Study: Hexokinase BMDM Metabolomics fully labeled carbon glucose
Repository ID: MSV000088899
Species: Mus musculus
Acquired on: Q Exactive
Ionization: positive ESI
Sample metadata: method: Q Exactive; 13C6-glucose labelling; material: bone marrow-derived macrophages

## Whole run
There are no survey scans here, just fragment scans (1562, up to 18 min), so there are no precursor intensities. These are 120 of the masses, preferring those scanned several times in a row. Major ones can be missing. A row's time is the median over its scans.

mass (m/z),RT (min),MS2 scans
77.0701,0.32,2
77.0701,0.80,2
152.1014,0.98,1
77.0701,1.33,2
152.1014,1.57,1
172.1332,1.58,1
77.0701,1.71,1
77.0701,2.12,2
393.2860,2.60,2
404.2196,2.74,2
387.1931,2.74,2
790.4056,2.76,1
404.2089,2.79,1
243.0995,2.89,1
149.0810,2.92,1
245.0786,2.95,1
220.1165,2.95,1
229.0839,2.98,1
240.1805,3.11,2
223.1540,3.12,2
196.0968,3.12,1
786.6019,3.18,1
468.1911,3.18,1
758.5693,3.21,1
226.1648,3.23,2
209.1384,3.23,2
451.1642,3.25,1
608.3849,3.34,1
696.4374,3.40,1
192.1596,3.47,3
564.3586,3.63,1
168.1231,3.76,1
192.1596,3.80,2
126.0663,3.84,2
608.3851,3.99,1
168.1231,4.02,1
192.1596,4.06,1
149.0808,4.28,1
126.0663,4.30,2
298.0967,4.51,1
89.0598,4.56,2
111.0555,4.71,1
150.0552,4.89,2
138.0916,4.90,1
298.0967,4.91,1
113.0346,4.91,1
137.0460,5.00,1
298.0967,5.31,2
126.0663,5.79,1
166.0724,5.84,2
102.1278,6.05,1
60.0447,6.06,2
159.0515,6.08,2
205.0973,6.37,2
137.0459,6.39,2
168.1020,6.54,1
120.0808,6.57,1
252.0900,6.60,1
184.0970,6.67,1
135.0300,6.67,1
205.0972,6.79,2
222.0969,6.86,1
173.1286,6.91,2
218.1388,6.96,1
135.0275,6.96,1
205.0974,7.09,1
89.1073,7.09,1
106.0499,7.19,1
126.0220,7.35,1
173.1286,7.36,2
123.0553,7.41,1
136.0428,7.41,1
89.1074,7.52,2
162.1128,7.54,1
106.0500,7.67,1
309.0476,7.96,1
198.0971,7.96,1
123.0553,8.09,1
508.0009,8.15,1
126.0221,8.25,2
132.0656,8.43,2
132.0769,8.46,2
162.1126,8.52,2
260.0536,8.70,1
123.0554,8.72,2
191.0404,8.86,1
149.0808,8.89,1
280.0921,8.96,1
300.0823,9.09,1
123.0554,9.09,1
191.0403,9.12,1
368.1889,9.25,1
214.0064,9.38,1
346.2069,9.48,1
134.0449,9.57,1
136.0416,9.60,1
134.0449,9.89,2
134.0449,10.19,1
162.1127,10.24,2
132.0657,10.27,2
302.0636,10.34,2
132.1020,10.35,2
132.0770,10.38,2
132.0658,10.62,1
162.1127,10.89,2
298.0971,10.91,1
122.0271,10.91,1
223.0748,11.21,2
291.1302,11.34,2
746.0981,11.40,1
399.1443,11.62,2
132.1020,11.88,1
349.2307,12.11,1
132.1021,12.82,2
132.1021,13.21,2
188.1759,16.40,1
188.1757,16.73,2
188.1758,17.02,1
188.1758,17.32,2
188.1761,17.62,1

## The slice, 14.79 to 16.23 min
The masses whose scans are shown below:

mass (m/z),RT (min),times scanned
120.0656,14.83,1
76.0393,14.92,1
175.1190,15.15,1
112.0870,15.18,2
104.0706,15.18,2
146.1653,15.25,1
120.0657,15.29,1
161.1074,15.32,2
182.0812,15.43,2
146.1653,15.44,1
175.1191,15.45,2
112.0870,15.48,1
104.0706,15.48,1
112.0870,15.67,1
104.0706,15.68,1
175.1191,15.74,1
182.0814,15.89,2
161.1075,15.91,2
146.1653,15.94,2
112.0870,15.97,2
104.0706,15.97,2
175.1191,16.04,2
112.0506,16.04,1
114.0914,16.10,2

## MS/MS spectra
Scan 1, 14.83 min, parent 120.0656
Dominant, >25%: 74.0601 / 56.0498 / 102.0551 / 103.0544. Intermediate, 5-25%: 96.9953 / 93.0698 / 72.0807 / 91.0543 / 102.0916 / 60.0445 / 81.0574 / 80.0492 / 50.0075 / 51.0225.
Tentatively threonine, CC(O)C(N)C(=O)O or a related isomer (C4H9NO3, [M+H]+). Class: Carboxylic acids and derivatives.
Possible structures for C4H9NO3 [M+H]+ (probability):
threonine, CC(O)C(N)C(=O)O: 37%
Homoserine, NC(CCO)C(=O)O: 5%
not listed: 58%
Peak assignments:
56.0498 C3H6N+
60.0445 C2H6NO+
74.0601 C3H8NO+
102.0551 C4H8NO2+

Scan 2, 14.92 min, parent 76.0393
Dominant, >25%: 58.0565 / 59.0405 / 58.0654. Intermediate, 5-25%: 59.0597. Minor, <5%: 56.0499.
Composition C2H6NO2+; not identified further. Much of the strong signal is not assigned to this ion.

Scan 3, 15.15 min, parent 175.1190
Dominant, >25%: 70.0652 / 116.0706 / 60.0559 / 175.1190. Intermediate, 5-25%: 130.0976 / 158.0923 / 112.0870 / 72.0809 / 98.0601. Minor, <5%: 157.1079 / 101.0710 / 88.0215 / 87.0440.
[M+H]+, C6H14N4O2, C(N)(CCCNC(=N)N)C(=O)O, Arginine [level 2]. (Carboxylic acids and derivatives).
Peak assignments:
70.0652 C4H8N+
72.0809 C4H10N+
98.0601 C5H8NO+
112.0870 C5H10N3+
116.0706 C5H10NO2+ from *CCCC(N)C(=O)O
130.0976 C5H12N3O+
157.1079 C6H13N4O+
158.0923 C6H12N3O2+
175.1190 C6H15N4O2+ (precursor)

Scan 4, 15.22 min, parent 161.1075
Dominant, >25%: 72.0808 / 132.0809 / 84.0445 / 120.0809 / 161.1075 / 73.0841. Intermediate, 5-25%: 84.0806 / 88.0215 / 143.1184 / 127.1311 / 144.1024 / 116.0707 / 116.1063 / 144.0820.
Composition C10H13N2+; not identified further.
Peak assignments:
72.0808 C4H10N+
84.0806 C5H10N+
120.0809 C8H10N+
132.0809 C9H10N+
161.1075 C10H13N2+ (precursor)

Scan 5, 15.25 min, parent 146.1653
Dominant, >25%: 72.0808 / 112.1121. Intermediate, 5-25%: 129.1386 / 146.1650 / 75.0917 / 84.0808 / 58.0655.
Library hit: spermidine; C7H19N3; [M+H]+; NCCCCNCCCN. No standard was run, so an isomer is possible. (Organic nitrogen compounds / Organonitrogen compounds).
Peak assignments:
58.0655 C3H8N+
72.0808 C4H10N+ from *CCCCN
75.0917 C3H11N2+
129.1386 C7H17N2+
146.1650 C7H20N3+ (precursor)

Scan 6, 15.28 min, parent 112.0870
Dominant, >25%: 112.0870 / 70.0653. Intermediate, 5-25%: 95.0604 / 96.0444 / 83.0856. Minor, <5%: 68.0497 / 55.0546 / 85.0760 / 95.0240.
Likely formula C5H9N3 ([M+H]+, ion C5H10N3+).
Possible structures for C5H9N3 [M+H]+ (probability):
2,5-dihydropyrrole-1-carboximidamide, N=C(N)N1CC=CC1: 23%
5-imino-3,4-dihydro-2H-pyridin-6-amine, N=C1CCCN=C1N: 13%
6-methyl-4,5-dihydropyrimidin-2-amine, CC1=NC(N)=NCC1: 7%
not listed: 57%
Peak assignments:
55.0546 C4H7+
68.0497 C4H6N+
70.0653 C4H8N+
85.0760 C4H9N2+
95.0604 C5H7N2+
112.0870 C5H10N3+ (precursor)

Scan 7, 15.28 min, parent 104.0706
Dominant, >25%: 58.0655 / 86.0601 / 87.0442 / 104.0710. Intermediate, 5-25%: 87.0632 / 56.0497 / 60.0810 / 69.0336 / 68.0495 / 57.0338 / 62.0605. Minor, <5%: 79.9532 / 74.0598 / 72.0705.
Composition C4H10NO2+; not identified further.
Peak assignments:
56.0497 C3H6N+
57.0338 C3H5O+
58.0655 C3H8N+
60.0810 C3H10N+
62.0605 C2H8NO+
68.0495 C4H6N+
69.0336 C4H5O+
86.0601 C4H8NO+
87.0442 C4H7O2+
104.0710 C4H10NO2+ (precursor)

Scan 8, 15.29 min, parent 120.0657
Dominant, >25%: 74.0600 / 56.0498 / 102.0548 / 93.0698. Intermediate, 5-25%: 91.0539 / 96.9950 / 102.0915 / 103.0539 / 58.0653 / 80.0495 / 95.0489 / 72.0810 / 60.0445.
Tentatively threonine, CC(O)C(N)C(=O)O or a related isomer (C4H9NO3, [M+H]+). Class: Carboxylic acids and derivatives.
Possible structures for C4H9NO3 [M+H]+ (probability):
threonine, CC(O)C(N)C(=O)O: 37%
Homoserine, NC(CCO)C(=O)O: 5%
not listed: 58%
Peak assignments:
56.0498 C3H6N+
58.0653 C3H8N+
60.0445 C2H6NO+
74.0600 C3H8NO+
102.0548 C4H8NO2+

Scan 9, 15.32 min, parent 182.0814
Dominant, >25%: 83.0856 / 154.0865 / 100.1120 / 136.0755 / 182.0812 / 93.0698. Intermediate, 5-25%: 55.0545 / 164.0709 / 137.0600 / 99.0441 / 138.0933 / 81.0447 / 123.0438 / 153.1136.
Composition C9H12NO3+; not identified further.
Possible structures for C9H11NO3 [M+H]+ (probability):
Tyrosine, NC(Cc1ccc(O)cc1)C(=O)O: 16%
CC12C(=O)N=C(O)C1C1CCC2O1: 5%
not listed: 79%
Peak assignments:
55.0545 C4H7+
83.0856 C6H11+
93.0698 C7H9+
99.0441 C5H7O2+
123.0438 C7H7O2+
136.0755 C8H10NO+
137.0600 C8H9O2+
154.0865 C8H12NO2+
164.0709 C9H10NO2+
182.0812 C9H12NO3+ (precursor)

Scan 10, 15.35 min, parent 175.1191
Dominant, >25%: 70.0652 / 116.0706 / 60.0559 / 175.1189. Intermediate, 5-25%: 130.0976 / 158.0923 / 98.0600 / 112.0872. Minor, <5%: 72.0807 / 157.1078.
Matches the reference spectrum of Arginine. Formula C6H14N4O2, ion [M+H]+, structure N=C(N)NCCCC(N)C(=O)O. (Carboxylic acids and derivatives).
Peak assignments:
70.0652 C4H8N+
72.0807 C4H10N+
98.0600 C5H8NO+
112.0872 C5H10N3+
116.0706 C5H10NO2+ from *CCCC(N)C(=O)O
130.0976 C5H12N3O+
157.1078 C6H13N4O+
158.0923 C6H12N3O2+
175.1189 C6H15N4O2+ (precursor)

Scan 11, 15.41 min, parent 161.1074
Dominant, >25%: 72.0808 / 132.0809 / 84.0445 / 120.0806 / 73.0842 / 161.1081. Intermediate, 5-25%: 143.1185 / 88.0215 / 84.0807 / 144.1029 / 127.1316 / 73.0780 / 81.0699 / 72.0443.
Composition C10H13N2+; not identified further.
Peak assignments:
72.0808 C4H10N+
81.0699 C6H9+
84.0807 C5H10N+
120.0806 C8H10N+
132.0809 C9H10N+
161.1081 C10H13N2+ (precursor)

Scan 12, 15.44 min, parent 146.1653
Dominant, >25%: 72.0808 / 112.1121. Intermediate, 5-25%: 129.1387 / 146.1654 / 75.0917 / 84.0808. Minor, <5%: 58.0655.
Neutral formula C7H19N3 ([M+H]+); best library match spermidine, SMILES NCCCCNCCCN. (Organonitrogen compounds).
Peak assignments:
58.0655 C3H8N+
72.0808 C4H10N+ from *CCCCN
75.0917 C3H11N2+
129.1387 C7H17N2+
146.1654 C7H20N3+ (precursor)

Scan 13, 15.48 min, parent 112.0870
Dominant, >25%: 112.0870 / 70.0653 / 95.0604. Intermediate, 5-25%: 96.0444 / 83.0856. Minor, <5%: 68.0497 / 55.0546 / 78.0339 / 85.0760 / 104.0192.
Likely formula C5H9N3 ([M+H]+, ion C5H10N3+).
Possible structures for C5H9N3 [M+H]+ (probability):
2,5-dihydropyrrole-1-carboximidamide, N=C(N)N1CC=CC1: 23%
5-imino-3,4-dihydro-2H-pyridin-6-amine, N=C1CCCN=C1N: 13%
6-methyl-4,5-dihydropyrimidin-2-amine, CC1=NC(N)=NCC1: 7%
not listed: 57%
Peak assignments:
55.0546 C4H7+
68.0497 C4H6N+
70.0653 C4H8N+
95.0604 C5H7N2+
112.0870 C5H10N3+ (precursor)

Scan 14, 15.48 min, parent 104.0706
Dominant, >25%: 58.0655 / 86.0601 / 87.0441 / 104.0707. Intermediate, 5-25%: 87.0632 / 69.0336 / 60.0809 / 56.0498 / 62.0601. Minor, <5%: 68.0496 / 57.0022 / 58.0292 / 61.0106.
Likely formula C4H9NO2 ([M+H]+, ion C4H10NO2+).
Peak assignments:
56.0498 C3H6N+
58.0655 C3H8N+
60.0809 C3H10N+
62.0601 C2H8NO+
68.0496 C4H6N+
69.0336 C4H5O+
86.0601 C4H8NO+
87.0441 C4H7O2+
104.0707 C4H10NO2+ (precursor)

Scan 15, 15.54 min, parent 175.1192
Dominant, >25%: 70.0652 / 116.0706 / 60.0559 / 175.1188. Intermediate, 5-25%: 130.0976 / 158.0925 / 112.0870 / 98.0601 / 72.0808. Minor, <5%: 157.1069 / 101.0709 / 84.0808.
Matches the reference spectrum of Arginine. Formula C6H14N4O2, ion [M+H]+, structure N=C(N)NCCCC(N)C(=O)O. Stereochemistry is not determined. Compound class: Carboxylic acids and derivatives.
Peak assignments:
70.0652 C4H8N+
72.0808 C4H10N+
98.0601 C5H8NO+
112.0870 C5H10N3+
116.0706 C5H10NO2+ from *CCCC(N)C(=O)O
130.0976 C5H12N3O+
158.0925 C6H12N3O2+
175.1188 C6H15N4O2+ (precursor)

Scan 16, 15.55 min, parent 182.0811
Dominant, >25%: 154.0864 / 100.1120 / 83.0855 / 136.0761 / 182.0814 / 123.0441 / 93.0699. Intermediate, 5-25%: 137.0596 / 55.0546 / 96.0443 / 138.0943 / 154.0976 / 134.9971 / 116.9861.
Composition C9H12NO3+; not identified further.
Possible structures for C9H11NO3 [M+H]+ (probability):
Tyrosine, NC(Cc1ccc(O)cc1)C(=O)O: 15%
CC12C(=O)N=C(O)C1C1CCC2O1: 5%
not listed: 80%
Peak assignments:
55.0546 C4H7+
83.0855 C6H11+
93.0699 C7H9+
96.0443 C5H6NO+
123.0441 C7H7O2+
136.0761 C8H10NO+
137.0596 C8H9O2+
154.0864 C8H12NO2+
182.0814 C9H12NO3+ (precursor)

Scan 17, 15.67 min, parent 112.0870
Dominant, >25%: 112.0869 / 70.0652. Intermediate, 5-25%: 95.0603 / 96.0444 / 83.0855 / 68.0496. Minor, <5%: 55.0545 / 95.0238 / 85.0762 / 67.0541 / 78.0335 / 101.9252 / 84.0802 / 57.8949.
Likely formula C5H9N3 ([M+H]+, ion C5H10N3+).
Possible structures for C5H9N3 [M+H]+ (probability):
2,5-dihydropyrrole-1-carboximidamide, N=C(N)N1CC=CC1: 23%
5-imino-3,4-dihydro-2H-pyridin-6-amine, N=C1CCCN=C1N: 13%
6-methyl-4,5-dihydropyrimidin-2-amine, CC1=NC(N)=NCC1: 7%
not listed: 57%
Peak assignments:
55.0545 C4H7+
68.0496 C4H6N+
70.0652 C4H8N+
95.0603 C5H7N2+
112.0869 C5H10N3+ (precursor)

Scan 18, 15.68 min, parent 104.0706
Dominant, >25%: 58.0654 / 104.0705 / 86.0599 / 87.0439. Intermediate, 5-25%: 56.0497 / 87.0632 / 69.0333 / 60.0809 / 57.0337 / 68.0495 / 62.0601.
Composition C4H10NO2+; not identified further.
Peak assignments:
56.0497 C3H6N+
57.0337 C3H5O+
58.0654 C3H8N+
60.0809 C3H10N+
62.0601 C2H8NO+
68.0495 C4H6N+
69.0333 C4H5O+
86.0599 C4H8NO+
87.0439 C4H7O2+
104.0705 C4H10NO2+ (precursor)

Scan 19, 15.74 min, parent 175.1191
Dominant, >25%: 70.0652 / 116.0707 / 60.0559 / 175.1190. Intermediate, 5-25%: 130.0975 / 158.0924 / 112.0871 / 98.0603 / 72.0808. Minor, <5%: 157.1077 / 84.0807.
Level 2: Arginine | C6H14N4O2 | [M+H]+ | N=C(N)NCCCC(N)C(=O)O A positional isomer or stereoisomer could give the same spectrum. Belongs to Carboxylic acids and derivatives.
Peak assignments:
70.0652 C4H8N+
72.0808 C4H10N+
98.0603 C5H8NO+
112.0871 C5H10N3+
116.0707 C5H10NO2+ from *CCCC(N)C(=O)O
130.0975 C5H12N3O+
157.1077 C6H13N4O+
158.0924 C6H12N3O2+
175.1190 C6H15N4O2+ (precursor)

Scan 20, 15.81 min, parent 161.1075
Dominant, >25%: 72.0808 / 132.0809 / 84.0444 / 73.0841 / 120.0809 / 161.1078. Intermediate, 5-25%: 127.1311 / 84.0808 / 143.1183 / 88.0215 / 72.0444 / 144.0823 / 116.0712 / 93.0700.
Composition C10H13N2+; not identified further.
Peak assignments:
72.0808 C4H10N+
84.0808 C5H10N+
93.0700 C7H9+
120.0809 C8H10N+
132.0809 C9H10N+
161.1078 C10H13N2+ (precursor)

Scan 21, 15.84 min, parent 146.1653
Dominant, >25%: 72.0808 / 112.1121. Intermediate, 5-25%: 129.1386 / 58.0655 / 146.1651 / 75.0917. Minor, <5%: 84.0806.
Neutral formula C7H19N3 ([M+H]+); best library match spermidine, SMILES NCCCCNCCCN. Belongs to Organonitrogen compounds.
Peak assignments:
58.0655 C3H8N+
72.0808 C4H10N+ from *CCCCN
75.0917 C3H11N2+
129.1386 C7H17N2+
146.1651 C7H20N3+ (precursor)

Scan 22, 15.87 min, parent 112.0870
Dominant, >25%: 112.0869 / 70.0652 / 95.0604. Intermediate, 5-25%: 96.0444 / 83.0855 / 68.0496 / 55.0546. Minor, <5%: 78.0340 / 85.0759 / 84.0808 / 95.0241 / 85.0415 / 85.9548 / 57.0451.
Likely formula C5H9N3 ([M+H]+, ion C5H10N3+).
Possible structures for C5H9N3 [M+H]+ (probability):
2,5-dihydropyrrole-1-carboximidamide, N=C(N)N1CC=CC1: 23%
5-imino-3,4-dihydro-2H-pyridin-6-amine, N=C1CCCN=C1N: 13%
6-methyl-4,5-dihydropyrimidin-2-amine, CC1=NC(N)=NCC1: 7%
not listed: 57%
Peak assignments:
55.0546 C4H7+
68.0496 C4H6N+
70.0652 C4H8N+
85.0759 C4H9N2+
95.0604 C5H7N2+
112.0869 C5H10N3+ (precursor)

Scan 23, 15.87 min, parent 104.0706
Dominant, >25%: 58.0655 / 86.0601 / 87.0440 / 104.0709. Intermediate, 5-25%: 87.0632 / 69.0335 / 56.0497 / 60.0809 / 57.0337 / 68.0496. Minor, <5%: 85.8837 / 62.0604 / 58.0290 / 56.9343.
Composition C4H10NO2+; not identified further.
Peak assignments:
56.0497 C3H6N+
57.0337 C3H5O+
58.0290 C2H4NO+
58.0655 C3H8N+
60.0809 C3H10N+
62.0604 C2H8NO+
68.0496 C4H6N+
69.0335 C4H5O+
86.0601 C4H8NO+
87.0440 C4H7O2+
104.0709 C4H10NO2+ (precursor)

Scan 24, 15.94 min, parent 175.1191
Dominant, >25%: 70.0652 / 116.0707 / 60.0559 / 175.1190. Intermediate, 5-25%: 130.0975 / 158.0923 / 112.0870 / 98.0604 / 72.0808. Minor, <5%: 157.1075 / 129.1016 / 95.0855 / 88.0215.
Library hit: Arginine; C6H14N4O2; [M+H]+; N=C(N)NCCCC(N)C(=O)O. Isomers are not excluded. Belongs to Organic acids and derivatives / Carboxylic acids and derivatives.
Peak assignments:
70.0652 C4H8N+
72.0808 C4H10N+
112.0870 C5H10N3+
116.0707 C5H10NO2+ from *CCCC(N)C(=O)O
130.0975 C5H12N3O+
157.1075 C6H13N4O+
158.0923 C6H12N3O2+
175.1190 C6H15N4O2+ (precursor)

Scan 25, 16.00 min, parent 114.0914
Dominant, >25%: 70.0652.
Likely formula C6H11NO ([M+H]+, ion C6H12NO+).
Possible structures for C6H11NO [M+H]+ (probability):
2,4,5-trimethyl-2,5-dihydro-1,3-oxazole, CC1=NC(C)OC1C: 26%
not listed: 74%
Peak assignments:
70.0652 C4H8N+

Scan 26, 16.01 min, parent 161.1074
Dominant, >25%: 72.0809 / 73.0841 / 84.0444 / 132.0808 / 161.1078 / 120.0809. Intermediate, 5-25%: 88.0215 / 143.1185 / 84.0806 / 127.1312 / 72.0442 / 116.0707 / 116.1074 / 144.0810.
Likely formula C10H12N2 ([M+H]+, ion C10H13N2+).
Peak assignments:
72.0809 C4H10N+
84.0806 C5H10N+
120.0809 C8H10N+
132.0808 C9H10N+
144.0810 C10H10N+
161.1078 C10H13N2+ (precursor)

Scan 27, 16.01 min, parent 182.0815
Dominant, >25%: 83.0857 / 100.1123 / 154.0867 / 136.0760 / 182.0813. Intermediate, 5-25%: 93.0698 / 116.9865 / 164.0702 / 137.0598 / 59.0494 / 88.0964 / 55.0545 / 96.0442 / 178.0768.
Composition C9H12NO3+; not identified further.
Possible structures for C9H11NO3 [M+H]+ (probability):
Tyrosine, NC(Cc1ccc(O)cc1)C(=O)O: 16%
CC12C(=O)N=C(O)C1C1CCC2O1: 5%
not listed: 79%
Peak assignments:
55.0545 C4H7+
59.0494 C3H7O+
83.0857 C6H11+
93.0698 C7H9+
96.0442 C5H6NO+
136.0760 C8H10NO+
137.0598 C8H9O2+
154.0867 C8H12NO2+
164.0702 C9H10NO2+
182.0813 C9H12NO3+ (precursor)

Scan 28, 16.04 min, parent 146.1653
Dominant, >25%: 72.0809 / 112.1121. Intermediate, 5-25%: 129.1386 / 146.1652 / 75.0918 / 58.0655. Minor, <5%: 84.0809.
Neutral formula C7H19N3 ([M+H]+); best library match spermidine, SMILES NCCCCNCCCN. (Organic nitrogen compounds / Organonitrogen compounds).
Peak assignments:
58.0655 C3H8N+
72.0809 C4H10N+ from *CCCCN
75.0918 C3H11N2+
129.1386 C7H17N2+
146.1652 C7H20N3+ (precursor)

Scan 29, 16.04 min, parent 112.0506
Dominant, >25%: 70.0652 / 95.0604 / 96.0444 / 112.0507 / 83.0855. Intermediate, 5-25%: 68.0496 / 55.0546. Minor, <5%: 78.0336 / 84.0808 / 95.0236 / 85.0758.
Likely formula C4H5N3O ([M+H]+, ion C4H6N3O+).

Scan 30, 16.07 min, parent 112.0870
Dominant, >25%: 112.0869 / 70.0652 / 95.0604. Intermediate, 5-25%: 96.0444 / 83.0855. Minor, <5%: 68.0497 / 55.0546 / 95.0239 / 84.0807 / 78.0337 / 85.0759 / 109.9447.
Likely formula C5H9N3 ([M+H]+, ion C5H10N3+).
Possible structures for C5H9N3 [M+H]+ (probability):
2,5-dihydropyrrole-1-carboximidamide, N=C(N)N1CC=CC1: 23%
5-imino-3,4-dihydro-2H-pyridin-6-amine, N=C1CCCN=C1N: 13%
6-methyl-4,5-dihydropyrimidin-2-amine, CC1=NC(N)=NCC1: 7%
not listed: 57%
Peak assignments:
55.0546 C4H7+
68.0497 C4H6N+
70.0652 C4H8N+
95.0604 C5H7N2+
112.0869 C5H10N3+ (precursor)

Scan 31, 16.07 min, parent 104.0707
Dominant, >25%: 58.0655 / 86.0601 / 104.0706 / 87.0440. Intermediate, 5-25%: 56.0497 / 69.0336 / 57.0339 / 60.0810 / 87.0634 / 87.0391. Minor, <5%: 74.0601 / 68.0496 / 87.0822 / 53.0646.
Likely formula C4H9NO2 ([M+H]+, ion C4H10NO2+).
Peak assignments:
56.0497 C3H6N+
57.0339 C3H5O+
58.0655 C3H8N+
60.0810 C3H10N+
68.0496 C4H6N+
69.0336 C4H5O+
74.0601 C3H8NO+
86.0601 C4H8NO+
87.0440 C4H7O2+
104.0706 C4H10NO2+ (precursor)

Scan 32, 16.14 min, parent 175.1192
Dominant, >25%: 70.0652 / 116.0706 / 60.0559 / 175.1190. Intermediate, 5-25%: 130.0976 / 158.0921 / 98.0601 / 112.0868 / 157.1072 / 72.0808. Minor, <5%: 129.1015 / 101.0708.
C6H14N4O2, seen as [M+H]+. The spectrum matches Arginine, N=C(N)NCCCC(N)C(=O)O (MSI level 2). No standard was run, so an isomer is possible. Belongs to Organic acids and derivatives > Carboxylic acids and derivatives.
Peak assignments:
70.0652 C4H8N+
72.0808 C4H10N+
98.0601 C5H8NO+
112.0868 C5H10N3+
116.0706 C5H10NO2+ from *CCCC(N)C(=O)O
130.0976 C5H12N3O+
158.0921 C6H12N3O2+
175.1190 C6H15N4O2+ (precursor)

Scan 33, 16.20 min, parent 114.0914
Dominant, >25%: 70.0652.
Likely formula C6H11NO ([M+H]+, ion C6H12NO+).
Possible structures for C6H11NO [M+H]+ (probability):
2,4,5-trimethyl-2,5-dihydro-1,3-oxazole, CC1=NC(C)OC1C: 26%
not listed: 74%
Peak assignments:
70.0652 C4H8N+

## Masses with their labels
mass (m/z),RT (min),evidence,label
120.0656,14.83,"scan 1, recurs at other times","tentatively threonine or an isomer, C4H9NO3 [M+H]+ (perhaps background, or a peak's tail)"
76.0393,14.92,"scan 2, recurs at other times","probably C2H6NO2+ (the spectrum may be mixed) (perhaps background, or a peak's tail)"
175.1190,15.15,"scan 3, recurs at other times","putatively Arginine, C6H14N4O2 [M+H]+ (perhaps background, or a peak's tail)"
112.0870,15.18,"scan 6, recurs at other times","probably C5H9N3 [M+H]+ (perhaps background, or a peak's tail)"
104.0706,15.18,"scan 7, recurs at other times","C4H10NO2+ (perhaps background, or a peak's tail)"
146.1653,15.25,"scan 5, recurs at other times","putatively spermidine, C7H19N3 [M+H]+ (perhaps background, or a peak's tail)"
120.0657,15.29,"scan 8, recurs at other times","tentatively threonine or an isomer, C4H9NO3 [M+H]+ (perhaps background, or a peak's tail)"
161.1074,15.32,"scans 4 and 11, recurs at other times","C10H13N2+ (perhaps background, or a peak's tail)"
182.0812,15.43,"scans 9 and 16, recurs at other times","C9H12NO3+ (perhaps background, or a peak's tail)"
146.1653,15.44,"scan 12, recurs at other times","putatively spermidine, C7H19N3 [M+H]+ (perhaps background, or a peak's tail)"
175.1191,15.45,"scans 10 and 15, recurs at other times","putatively Arginine, C6H14N4O2 [M+H]+ (perhaps background, or a peak's tail)"
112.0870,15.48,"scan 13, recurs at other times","probably C5H9N3 [M+H]+ (perhaps background, or a peak's tail)"
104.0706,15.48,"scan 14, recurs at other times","probably C4H9NO2 [M+H]+ (perhaps background, or a peak's tail)"
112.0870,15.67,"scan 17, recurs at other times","probably C5H9N3 [M+H]+ (perhaps background, or a peak's tail)"
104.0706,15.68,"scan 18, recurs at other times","C4H10NO2+ (perhaps background, or a peak's tail)"
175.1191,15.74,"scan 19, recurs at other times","putatively Arginine, C6H14N4O2 [M+H]+ (perhaps background, or a peak's tail)"
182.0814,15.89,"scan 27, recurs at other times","C9H12NO3+ (perhaps background, or a peak's tail)"
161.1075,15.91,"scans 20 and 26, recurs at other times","probably C10H12N2 [M+H]+ (perhaps background, or a peak's tail)"
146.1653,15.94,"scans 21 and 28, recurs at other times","putatively spermidine, C7H19N3 [M+H]+ (perhaps background, or a peak's tail)"
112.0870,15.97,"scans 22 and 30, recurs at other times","probably C5H9N3 [M+H]+ (perhaps background, or a peak's tail)"
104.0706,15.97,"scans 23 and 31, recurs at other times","probably C4H9NO2 [M+H]+ (perhaps background, or a peak's tail)"
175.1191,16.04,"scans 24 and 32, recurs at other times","putatively Arginine, C6H14N4O2 [M+H]+ (perhaps background, or a peak's tail)"
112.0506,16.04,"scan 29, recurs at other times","probably C4H5N3O [M+H]+ (perhaps background, or a peak's tail)"
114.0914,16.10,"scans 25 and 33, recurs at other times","probably C6H11NO [M+H]+ (perhaps background, or a peak's tail)"